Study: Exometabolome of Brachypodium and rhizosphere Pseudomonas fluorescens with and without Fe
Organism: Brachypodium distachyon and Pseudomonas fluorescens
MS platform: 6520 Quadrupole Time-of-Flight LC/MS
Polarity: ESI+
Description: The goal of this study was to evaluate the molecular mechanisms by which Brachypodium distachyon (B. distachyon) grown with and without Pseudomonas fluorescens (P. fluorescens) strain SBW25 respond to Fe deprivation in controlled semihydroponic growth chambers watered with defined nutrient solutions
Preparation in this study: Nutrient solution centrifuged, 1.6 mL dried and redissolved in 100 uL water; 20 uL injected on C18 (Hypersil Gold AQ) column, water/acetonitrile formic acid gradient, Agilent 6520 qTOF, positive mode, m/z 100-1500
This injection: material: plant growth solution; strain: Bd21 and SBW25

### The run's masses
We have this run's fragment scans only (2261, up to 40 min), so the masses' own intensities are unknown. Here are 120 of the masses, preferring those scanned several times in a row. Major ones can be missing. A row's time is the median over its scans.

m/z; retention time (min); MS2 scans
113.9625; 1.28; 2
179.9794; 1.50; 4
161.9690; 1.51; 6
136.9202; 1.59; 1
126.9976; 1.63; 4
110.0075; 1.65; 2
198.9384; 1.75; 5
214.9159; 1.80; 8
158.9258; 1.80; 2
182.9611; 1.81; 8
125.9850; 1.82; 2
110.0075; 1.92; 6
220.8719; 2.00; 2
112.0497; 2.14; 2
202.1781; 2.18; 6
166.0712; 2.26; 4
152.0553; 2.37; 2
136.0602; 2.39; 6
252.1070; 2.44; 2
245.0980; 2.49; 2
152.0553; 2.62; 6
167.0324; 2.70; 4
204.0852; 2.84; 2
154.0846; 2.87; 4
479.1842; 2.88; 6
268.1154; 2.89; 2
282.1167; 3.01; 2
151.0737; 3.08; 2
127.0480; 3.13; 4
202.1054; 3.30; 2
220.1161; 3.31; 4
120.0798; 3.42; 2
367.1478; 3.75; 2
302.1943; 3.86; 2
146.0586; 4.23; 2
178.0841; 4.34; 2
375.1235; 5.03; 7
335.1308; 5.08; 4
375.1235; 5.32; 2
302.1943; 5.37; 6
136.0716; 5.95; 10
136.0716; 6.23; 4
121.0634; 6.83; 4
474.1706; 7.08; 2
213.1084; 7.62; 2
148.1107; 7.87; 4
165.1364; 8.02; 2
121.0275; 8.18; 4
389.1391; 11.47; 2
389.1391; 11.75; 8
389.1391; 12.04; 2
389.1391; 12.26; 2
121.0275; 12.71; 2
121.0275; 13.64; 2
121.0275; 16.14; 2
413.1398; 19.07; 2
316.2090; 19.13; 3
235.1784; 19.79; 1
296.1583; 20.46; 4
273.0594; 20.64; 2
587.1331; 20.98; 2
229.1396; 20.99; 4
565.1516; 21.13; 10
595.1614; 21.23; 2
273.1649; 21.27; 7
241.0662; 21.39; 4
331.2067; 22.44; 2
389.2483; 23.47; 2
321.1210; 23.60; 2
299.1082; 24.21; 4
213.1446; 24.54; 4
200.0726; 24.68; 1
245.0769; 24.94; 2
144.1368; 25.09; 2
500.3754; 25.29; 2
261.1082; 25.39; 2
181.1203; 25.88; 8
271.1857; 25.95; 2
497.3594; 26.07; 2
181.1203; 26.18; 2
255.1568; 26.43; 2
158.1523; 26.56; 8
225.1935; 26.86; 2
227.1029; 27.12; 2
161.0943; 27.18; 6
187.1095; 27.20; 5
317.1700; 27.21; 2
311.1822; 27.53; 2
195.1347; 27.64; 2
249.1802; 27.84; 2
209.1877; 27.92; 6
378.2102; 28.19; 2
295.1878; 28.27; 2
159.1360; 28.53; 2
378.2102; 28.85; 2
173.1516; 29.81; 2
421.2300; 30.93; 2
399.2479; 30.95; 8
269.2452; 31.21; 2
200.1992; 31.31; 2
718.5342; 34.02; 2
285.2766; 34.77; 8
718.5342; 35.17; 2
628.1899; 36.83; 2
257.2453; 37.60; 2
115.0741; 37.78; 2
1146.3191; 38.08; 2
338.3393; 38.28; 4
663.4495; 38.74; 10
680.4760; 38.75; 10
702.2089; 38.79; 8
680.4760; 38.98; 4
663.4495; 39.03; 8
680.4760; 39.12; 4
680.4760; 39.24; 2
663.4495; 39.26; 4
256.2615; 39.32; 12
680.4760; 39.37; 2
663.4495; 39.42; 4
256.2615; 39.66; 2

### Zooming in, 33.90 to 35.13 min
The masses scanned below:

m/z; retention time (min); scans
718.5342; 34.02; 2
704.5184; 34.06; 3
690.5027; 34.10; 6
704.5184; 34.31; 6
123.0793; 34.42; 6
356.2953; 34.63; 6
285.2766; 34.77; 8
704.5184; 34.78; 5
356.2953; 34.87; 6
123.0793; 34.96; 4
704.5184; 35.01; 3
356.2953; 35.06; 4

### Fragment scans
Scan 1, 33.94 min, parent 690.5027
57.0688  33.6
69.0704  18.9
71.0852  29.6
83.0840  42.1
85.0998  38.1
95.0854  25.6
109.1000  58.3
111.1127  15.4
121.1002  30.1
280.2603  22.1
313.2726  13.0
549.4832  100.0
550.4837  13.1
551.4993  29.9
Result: [M+H]+ of PE 32:1, C37H72NO8P (rule-based lipid annotation).
Assigned peaks: 551.4993 C35H67O4+; 549.4832 C35H65O4+; 313.2726 C19H37O3+; 280.2603 C18H34NO+; 121.1002 C9H13+; 109.1000 C8H13+; 95.0854 C7H11+; 85.0998 C6H13+; 83.0840 C6H11+; 71.0852 C5H11+; 57.0688 C4H9+

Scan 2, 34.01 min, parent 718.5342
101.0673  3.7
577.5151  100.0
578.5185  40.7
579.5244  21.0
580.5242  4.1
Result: PE 34:1, C39H76NO8P, [M+H]+; phosphatidylethanolamine by its class-specific fragments.
Assigned peaks: 577.5151 C37H69O4+

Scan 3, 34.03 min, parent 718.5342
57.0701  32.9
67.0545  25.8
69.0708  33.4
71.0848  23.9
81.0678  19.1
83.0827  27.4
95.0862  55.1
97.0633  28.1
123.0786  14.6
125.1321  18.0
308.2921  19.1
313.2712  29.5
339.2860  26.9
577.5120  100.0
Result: PE 34:1, C39H76NO8P, [M+H]+; phosphatidylethanolamine by its class-specific fragments.
Assigned peaks: 577.5120 C37H69O4+; 339.2860 C21H39O3+; 313.2712 C19H37O3+; 308.2921 C20H38NO+; 125.1321 C9H17+; 123.0786 C8H11O+; 97.0633 C6H9O+; 71.0848 C5H11+; 67.0545 C5H7+; 57.0701 C4H9+

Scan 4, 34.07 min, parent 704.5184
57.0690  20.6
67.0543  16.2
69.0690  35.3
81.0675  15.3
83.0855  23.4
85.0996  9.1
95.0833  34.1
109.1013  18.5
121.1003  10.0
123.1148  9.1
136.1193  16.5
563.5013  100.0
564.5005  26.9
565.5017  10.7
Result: Lipid: PE 33:1 (C38H74NO8P, [M+H]+).
Assigned peaks: 563.5013 C36H67O4+; 123.1148 C9H15+; 121.1003 C9H13+; 109.1013 C8H13+; 85.0996 C6H13+; 83.0855 C6H11+; 69.0690 C5H9+; 67.0543 C5H7+; 57.0690 C4H9+

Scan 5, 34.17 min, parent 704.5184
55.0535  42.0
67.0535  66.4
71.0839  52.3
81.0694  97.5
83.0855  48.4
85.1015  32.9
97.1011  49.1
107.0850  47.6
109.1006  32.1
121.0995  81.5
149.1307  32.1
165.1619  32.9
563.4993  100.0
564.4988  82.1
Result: [M+H]+ of PE 33:1, C38H74NO8P (rule-based lipid annotation).
Assigned peaks: 563.4993 C36H67O4+; 165.1619 C12H21+; 149.1307 C11H17+; 121.0995 C9H13+; 109.1006 C8H13+; 107.0850 C8H11+; 97.1011 C7H13+; 85.1015 C6H13+; 83.0855 C6H11+; 81.0694 C6H9+; 71.0839 C5H11+; 67.0535 C5H7+; 55.0535 C4H7+

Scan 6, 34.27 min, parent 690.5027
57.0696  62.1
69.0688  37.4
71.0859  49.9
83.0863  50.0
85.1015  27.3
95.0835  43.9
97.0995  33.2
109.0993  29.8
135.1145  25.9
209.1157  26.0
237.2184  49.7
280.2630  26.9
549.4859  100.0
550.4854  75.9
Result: Fragments are those of a phosphatidylethanolamine. Mass fits PE 32:1, C37H72NO8P, as [M+H]+.
Assigned peaks: 549.4859 C35H65O4+; 280.2630 C18H34NO+; 237.2184 C16H29O+; 209.1157 C12H17O3+; 109.0993 C8H13+; 97.0995 C7H13+; 85.1015 C6H13+; 71.0859 C5H11+; 69.0688 C5H9+; 57.0696 C4H9+

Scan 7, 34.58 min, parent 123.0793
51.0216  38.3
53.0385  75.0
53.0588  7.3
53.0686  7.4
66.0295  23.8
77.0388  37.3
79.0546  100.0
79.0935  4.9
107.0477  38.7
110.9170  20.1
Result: Likely formula C8H10O ([M+H]+, ion C8H11O+). (p = 0.85).
Assigned peaks: 107.0477 C7H7O+ loss of CH4; 79.0546 C6H7+ loss of C2H4O; 77.0388 C6H5+ loss of C2H6O; 53.0385 C4H5+ loss of C4H6O; 51.0216 C4H3+ loss of C4H8O
Ranked candidates for C8H10O [M+H]+: 2-Ethylphenol, CCc1ccccc1O: 0.11; 3,4-Xylenol, Cc1ccc(O)cc1C: 0.03; 2,5-dimethylphenol, Cc1ccc(C)c(O)c1: 0.03; other: 0.83

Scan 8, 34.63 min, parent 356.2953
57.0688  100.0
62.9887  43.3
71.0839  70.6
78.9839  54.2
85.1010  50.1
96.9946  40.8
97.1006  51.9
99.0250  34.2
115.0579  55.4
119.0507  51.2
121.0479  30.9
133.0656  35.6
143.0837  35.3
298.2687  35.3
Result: Fragments with one fitting formula: 143.0837 C11H11+, 97.1006 C7H13+, 85.1010 C6H13+, 71.0839 C5H11+, 57.0688 C4H9+.

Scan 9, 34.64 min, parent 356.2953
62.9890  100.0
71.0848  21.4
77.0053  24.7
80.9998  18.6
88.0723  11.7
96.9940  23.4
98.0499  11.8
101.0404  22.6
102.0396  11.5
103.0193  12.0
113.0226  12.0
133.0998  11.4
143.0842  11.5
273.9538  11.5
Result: Ranked ion formulas (unconfirmed): C21H42NOS+ 0.52. Top candidate: [M+H]+ of C21H41NOS. Assuming C21H42NOS+: fragment formulas: 133.0998 C10H13+, 103.0193 C4H7OS+, 101.0404 C5H9S+, 77.0053 C2H5OS+, 71.0848 C5H11+, 62.9890 CH3OS+.

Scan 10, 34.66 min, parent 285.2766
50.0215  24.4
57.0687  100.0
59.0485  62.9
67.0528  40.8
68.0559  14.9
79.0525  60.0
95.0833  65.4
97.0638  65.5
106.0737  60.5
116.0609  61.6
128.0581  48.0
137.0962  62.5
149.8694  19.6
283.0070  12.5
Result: Likely formula C18H36O2 ([M+H]+, ion C18H37O2+).

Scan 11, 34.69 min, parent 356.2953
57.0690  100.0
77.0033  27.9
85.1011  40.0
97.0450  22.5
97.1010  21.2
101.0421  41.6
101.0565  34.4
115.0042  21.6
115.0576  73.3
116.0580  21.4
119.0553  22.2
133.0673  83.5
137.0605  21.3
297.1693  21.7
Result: Ranked ion formulas (unconfirmed): C21H42NOS+ 0.54. Top candidate: [M+H]+ of C21H41NOS. Assuming C21H42NOS+: fragments: 133.0673 C6H13OS+, 115.0576 C6H11S+, 101.0421 C5H9S+, 97.1010 C7H13+, 85.1011 C6H13+, 57.0690 C4H9+.

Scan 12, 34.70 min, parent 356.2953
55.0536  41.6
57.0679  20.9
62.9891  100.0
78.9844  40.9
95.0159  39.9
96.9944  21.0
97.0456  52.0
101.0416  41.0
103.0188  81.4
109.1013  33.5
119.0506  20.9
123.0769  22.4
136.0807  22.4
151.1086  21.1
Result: Fragments with one fitting formula: 109.1013 C8H13+, 55.0536 C4H7+.

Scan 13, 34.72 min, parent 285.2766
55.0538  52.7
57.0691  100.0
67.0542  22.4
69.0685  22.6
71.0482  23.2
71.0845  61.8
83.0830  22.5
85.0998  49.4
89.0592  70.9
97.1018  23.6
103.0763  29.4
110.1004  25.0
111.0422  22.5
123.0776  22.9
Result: [M+H]+ of C18H36O2; probably stearic acid, CCCCCCCCCCCCCCCCCC(=O)O or a near isomer. (p = 0.79).
Assigned peaks: 85.0998 C6H13+; 71.0845 C5H11+; 71.0482 C4H7O+; 69.0685 C5H9+; 67.0542 C5H7+; 57.0691 C4H9+; 55.0538 C4H7+
Ranked candidates for C18H36O2 [M+H]+: stearic acid, CCCCCCCCCCCCCCCCCC(=O)O: 0.49; ethyl hexadecanoate, CCCCCCCCCCCCCCCC(=O)OCC: 0.06; other: 0.45

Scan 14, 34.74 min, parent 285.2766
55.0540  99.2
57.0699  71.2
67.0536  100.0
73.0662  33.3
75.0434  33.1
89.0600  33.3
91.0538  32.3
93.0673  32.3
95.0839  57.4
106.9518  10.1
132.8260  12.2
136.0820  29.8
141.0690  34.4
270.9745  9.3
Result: [M+H]+ of C18H36O2; a weak lead is stearic acid, CCCCCCCCCCCCCCCCCC(=O)O or something close to it. (p = 0.56).
Assigned peaks: 95.0839 C7H11+; 75.0434 C3H7O2+; 67.0536 C5H7+; 57.0699 C4H9+; 55.0540 C4H7+

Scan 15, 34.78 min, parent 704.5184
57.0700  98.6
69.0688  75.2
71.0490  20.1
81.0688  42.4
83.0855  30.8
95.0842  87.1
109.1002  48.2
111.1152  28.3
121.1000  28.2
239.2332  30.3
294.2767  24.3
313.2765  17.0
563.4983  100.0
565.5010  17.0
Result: PE 33:1, C38H74NO8P, [M+H]+; phosphatidylethanolamine by its class-specific fragments. Only the total of carbons and double bonds is known.
Assigned peaks: 563.4983 C36H67O4+; 294.2767 C19H36NO+; 121.1000 C9H13+; 111.1152 C8H15+; 109.1002 C8H13+; 95.0842 C7H11+; 83.0855 C6H11+; 81.0688 C6H9+; 71.0490 C4H7O+; 69.0688 C5H9+; 57.0700 C4H9+

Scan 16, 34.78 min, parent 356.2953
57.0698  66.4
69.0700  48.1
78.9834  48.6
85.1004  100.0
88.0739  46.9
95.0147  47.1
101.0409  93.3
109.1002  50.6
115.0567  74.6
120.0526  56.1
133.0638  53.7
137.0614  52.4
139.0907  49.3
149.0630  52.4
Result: Fragments with one fitting formula: 109.1002 C8H13+, 88.0739 C4H10NO+, 85.1004 C6H13+, 69.0700 C5H9+, 57.0698 C4H9+. Ranked ion formulas (unconfirmed): C21H42NOS+ 0.17.

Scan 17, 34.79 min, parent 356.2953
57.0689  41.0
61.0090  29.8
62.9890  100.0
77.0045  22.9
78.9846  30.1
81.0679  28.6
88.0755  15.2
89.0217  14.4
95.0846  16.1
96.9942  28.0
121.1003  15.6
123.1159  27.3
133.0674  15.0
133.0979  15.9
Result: Fragments with one fitting formula: 123.1159 C9H15+, 121.1003 C9H13+, 95.0846 C7H11+, 89.0217 C3H5O3+, 88.0755 C4H10NO+, 57.0689 C4H9+.

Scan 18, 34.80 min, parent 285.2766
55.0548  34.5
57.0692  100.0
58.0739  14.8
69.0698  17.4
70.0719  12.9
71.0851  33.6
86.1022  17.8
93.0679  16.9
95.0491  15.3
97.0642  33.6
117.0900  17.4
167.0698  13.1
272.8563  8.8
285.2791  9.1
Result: Likely formula C18H36O2 ([M+H]+, ion C18H37O2+). (p = 0.78).
Assigned peaks: 285.2791 C18H37O2+ precursor; 117.0900 C6H13O2+; 97.0642 C6H9O+; 71.0851 C5H11+; 69.0698 C5H9+; 57.0692 C4H9+; 55.0548 C4H7+
Ranked candidates for C18H36O2 [M+H]+: stearic acid, CCCCCCCCCCCCCCCCCC(=O)O: 0.07; Palmityl acetate, CCCCCCCCCCCCCCCCOC(C)=O: 0.06; ethyl hexadecanoate, CCCCCCCCCCCCCCCC(=O)OCC: 0.04; other: 0.83

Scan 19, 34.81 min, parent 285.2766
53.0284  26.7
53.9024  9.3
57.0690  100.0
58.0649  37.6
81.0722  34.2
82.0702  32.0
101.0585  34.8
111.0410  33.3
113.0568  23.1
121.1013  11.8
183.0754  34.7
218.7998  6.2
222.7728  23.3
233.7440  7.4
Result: Likely formula C18H36O2 ([M+H]+, ion C18H37O2+). Some main peaks are unassigned, so the spectrum may be mixed.

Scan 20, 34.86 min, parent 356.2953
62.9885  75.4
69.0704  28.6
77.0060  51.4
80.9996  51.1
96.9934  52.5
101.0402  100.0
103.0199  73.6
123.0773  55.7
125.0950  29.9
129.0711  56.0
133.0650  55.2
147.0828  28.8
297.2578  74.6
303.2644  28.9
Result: Ranked ion formulas (unconfirmed): C21H42NOS+ 0.52. Top candidate: [M+H]+ of C21H41NOS. Assuming C21H42NOS+: assigned product ions: 297.2578 C19H37S+, 147.0828 C7H15OS+, 125.0950 C8H13O+, 103.0199 C4H7OS+, 101.0402 C5H9S+, 77.0060 C2H5OS+, 62.9885 CH3OS+.

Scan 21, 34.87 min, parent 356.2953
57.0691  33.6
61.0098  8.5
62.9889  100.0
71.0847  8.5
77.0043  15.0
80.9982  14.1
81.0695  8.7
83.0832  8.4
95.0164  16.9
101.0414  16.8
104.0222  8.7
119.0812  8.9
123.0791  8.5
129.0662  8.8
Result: Ranked ion formulas (unconfirmed): C21H42NOS+ 0.58. Top candidate: [M+H]+ of C21H41NOS. Assuming C21H42NOS+: fragments: 123.0791 C8H11O+, 101.0414 C5H9S+, 81.0695 C6H9+, 77.0043 C2H5OS+, 71.0847 C5H11+, 62.9889 CH3OS+, 61.0098 C2H5S+, 57.0691 C4H9+.

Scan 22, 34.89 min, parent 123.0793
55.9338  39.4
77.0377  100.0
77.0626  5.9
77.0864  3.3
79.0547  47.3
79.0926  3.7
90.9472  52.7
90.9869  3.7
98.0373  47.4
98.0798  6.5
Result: Likely formula C8H10O ([M+H]+, ion C8H11O+).

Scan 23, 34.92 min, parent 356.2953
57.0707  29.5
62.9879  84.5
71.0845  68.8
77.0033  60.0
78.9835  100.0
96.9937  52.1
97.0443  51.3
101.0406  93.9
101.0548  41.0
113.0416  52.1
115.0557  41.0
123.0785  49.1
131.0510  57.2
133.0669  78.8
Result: Fragments with one fitting formula: 71.0845 C5H11+.

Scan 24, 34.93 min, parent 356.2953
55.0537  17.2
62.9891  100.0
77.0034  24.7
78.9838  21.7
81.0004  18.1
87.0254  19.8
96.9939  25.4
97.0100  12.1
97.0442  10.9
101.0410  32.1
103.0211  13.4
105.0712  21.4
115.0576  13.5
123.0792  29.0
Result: Fragments with one fitting formula: 55.0537 C4H7+. Ranked ion formulas (unconfirmed): C21H42NOS+ 0.42.

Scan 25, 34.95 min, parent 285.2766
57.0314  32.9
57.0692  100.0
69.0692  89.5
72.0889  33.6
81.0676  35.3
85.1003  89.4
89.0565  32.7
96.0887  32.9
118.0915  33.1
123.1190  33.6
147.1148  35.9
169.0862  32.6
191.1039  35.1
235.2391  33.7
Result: [M+H]+ of C18H36O2; a weak lead is stearic acid, CCCCCCCCCCCCCCCCCC(=O)O or something close to it. Some main peaks are unassigned, so the spectrum may be mixed.

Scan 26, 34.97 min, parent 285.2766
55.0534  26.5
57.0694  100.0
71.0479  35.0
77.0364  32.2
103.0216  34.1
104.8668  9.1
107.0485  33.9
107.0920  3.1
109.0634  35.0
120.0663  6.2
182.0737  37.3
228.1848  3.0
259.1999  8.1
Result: Likely formula C18H36O2 ([M+H]+, ion C18H37O2+).

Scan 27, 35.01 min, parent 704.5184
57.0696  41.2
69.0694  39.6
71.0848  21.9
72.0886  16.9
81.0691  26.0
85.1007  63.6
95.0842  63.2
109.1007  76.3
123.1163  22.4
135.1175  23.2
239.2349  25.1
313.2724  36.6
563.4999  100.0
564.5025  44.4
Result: Lipid: PE 33:1 (C38H74NO8P, [M+H]+).
Assigned peaks: 563.4999 C36H67O4+; 313.2724 C19H37O3+; 239.2349 C16H31O+; 123.1163 C9H15+; 109.1007 C8H13+; 95.0842 C7H11+; 85.1007 C6H13+; 81.0691 C6H9+; 71.0848 C5H11+; 69.0694 C5H9+; 57.0696 C4H9+

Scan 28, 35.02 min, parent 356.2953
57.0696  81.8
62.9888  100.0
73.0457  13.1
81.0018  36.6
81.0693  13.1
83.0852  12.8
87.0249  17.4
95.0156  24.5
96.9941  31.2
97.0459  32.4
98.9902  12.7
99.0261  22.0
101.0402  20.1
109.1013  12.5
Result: Fragments with one fitting formula: 109.1013 C8H13+, 83.0852 C6H11+, 81.0693 C6H9+, 57.0696 C4H9+.

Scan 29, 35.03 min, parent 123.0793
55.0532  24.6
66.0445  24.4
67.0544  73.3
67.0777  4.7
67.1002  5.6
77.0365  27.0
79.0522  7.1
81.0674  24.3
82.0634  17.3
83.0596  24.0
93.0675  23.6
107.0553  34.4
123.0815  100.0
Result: Precursor loses C2H6O to 77.0365. Fragments with one fitting formula: 83.0596 C4H7N2+, 67.0544 C5H7+, 55.0532 C4H7+.

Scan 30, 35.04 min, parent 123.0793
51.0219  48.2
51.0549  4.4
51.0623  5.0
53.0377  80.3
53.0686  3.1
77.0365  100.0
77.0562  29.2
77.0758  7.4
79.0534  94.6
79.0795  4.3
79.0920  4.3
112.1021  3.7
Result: Likely formula C8H10O ([M+H]+, ion C8H11O+). This scan alone may not settle the call. (p = 0.71).
Assigned peaks: 79.0534 C6H7+ loss of C2H4O; 53.0377 C4H5+ loss of C4H6O; 51.0219 C4H3+ loss of C4H8O
Ranked candidates for C8H10O [M+H]+: 3,4-Xylenol, Cc1ccc(O)cc1C: 0.10; dispiro[2.0.24.23]octan-7-one, O=C1CC2(CC2)C12CC2: 0.06; 1-(cyclobuten-1-yloxy)cyclobutene, C1=C(OC2=CCC2)CC1: 0.06; other: 0.78

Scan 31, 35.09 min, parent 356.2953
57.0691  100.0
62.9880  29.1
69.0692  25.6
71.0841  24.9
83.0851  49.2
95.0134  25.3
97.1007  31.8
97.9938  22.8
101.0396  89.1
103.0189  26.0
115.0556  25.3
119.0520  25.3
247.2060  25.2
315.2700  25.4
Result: Fragments with one fitting formula: 97.1007 C7H13+, 83.0851 C6H11+, 71.0841 C5H11+, 69.0692 C5H9+, 57.0691 C4H9+.

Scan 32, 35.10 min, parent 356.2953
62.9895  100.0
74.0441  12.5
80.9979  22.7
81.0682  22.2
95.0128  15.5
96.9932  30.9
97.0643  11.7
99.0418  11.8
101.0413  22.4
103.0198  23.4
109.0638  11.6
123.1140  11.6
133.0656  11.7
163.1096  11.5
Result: Fragments with one fitting formula: 97.0643 C6H9O+, 95.0128 C5H3O2+.

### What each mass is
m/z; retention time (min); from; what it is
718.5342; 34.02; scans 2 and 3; PE 34:1, C39H76NO8P [M+H]+
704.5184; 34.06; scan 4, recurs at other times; PE 33:1, C38H74NO8P [M+H]+ (perhaps background, or a peak's tail)
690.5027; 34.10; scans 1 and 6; PE 32:1, C37H72NO8P [M+H]+
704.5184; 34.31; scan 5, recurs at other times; PE 33:1, C38H74NO8P [M+H]+ (perhaps background, or a peak's tail)
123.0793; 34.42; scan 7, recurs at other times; probably C8H10O [M+H]+ (perhaps background, or a peak's tail)
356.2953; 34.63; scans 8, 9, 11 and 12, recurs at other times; no label (perhaps background, or a peak's tail)
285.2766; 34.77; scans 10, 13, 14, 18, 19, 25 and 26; likely stearic acid or an isomer, C18H36O2 [M+H]+
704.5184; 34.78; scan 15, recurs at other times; PE 33:1, C38H74NO8P [M+H]+ (perhaps background, or a peak's tail)
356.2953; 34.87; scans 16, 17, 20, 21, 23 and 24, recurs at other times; no label (perhaps background, or a peak's tail)
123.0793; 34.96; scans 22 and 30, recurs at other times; probably C8H10O [M+H]+ (perhaps background, or a peak's tail)
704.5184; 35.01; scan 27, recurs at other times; PE 33:1, C38H74NO8P [M+H]+ (perhaps background, or a peak's tail)
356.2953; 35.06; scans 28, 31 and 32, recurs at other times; no label (perhaps background, or a peak's tail)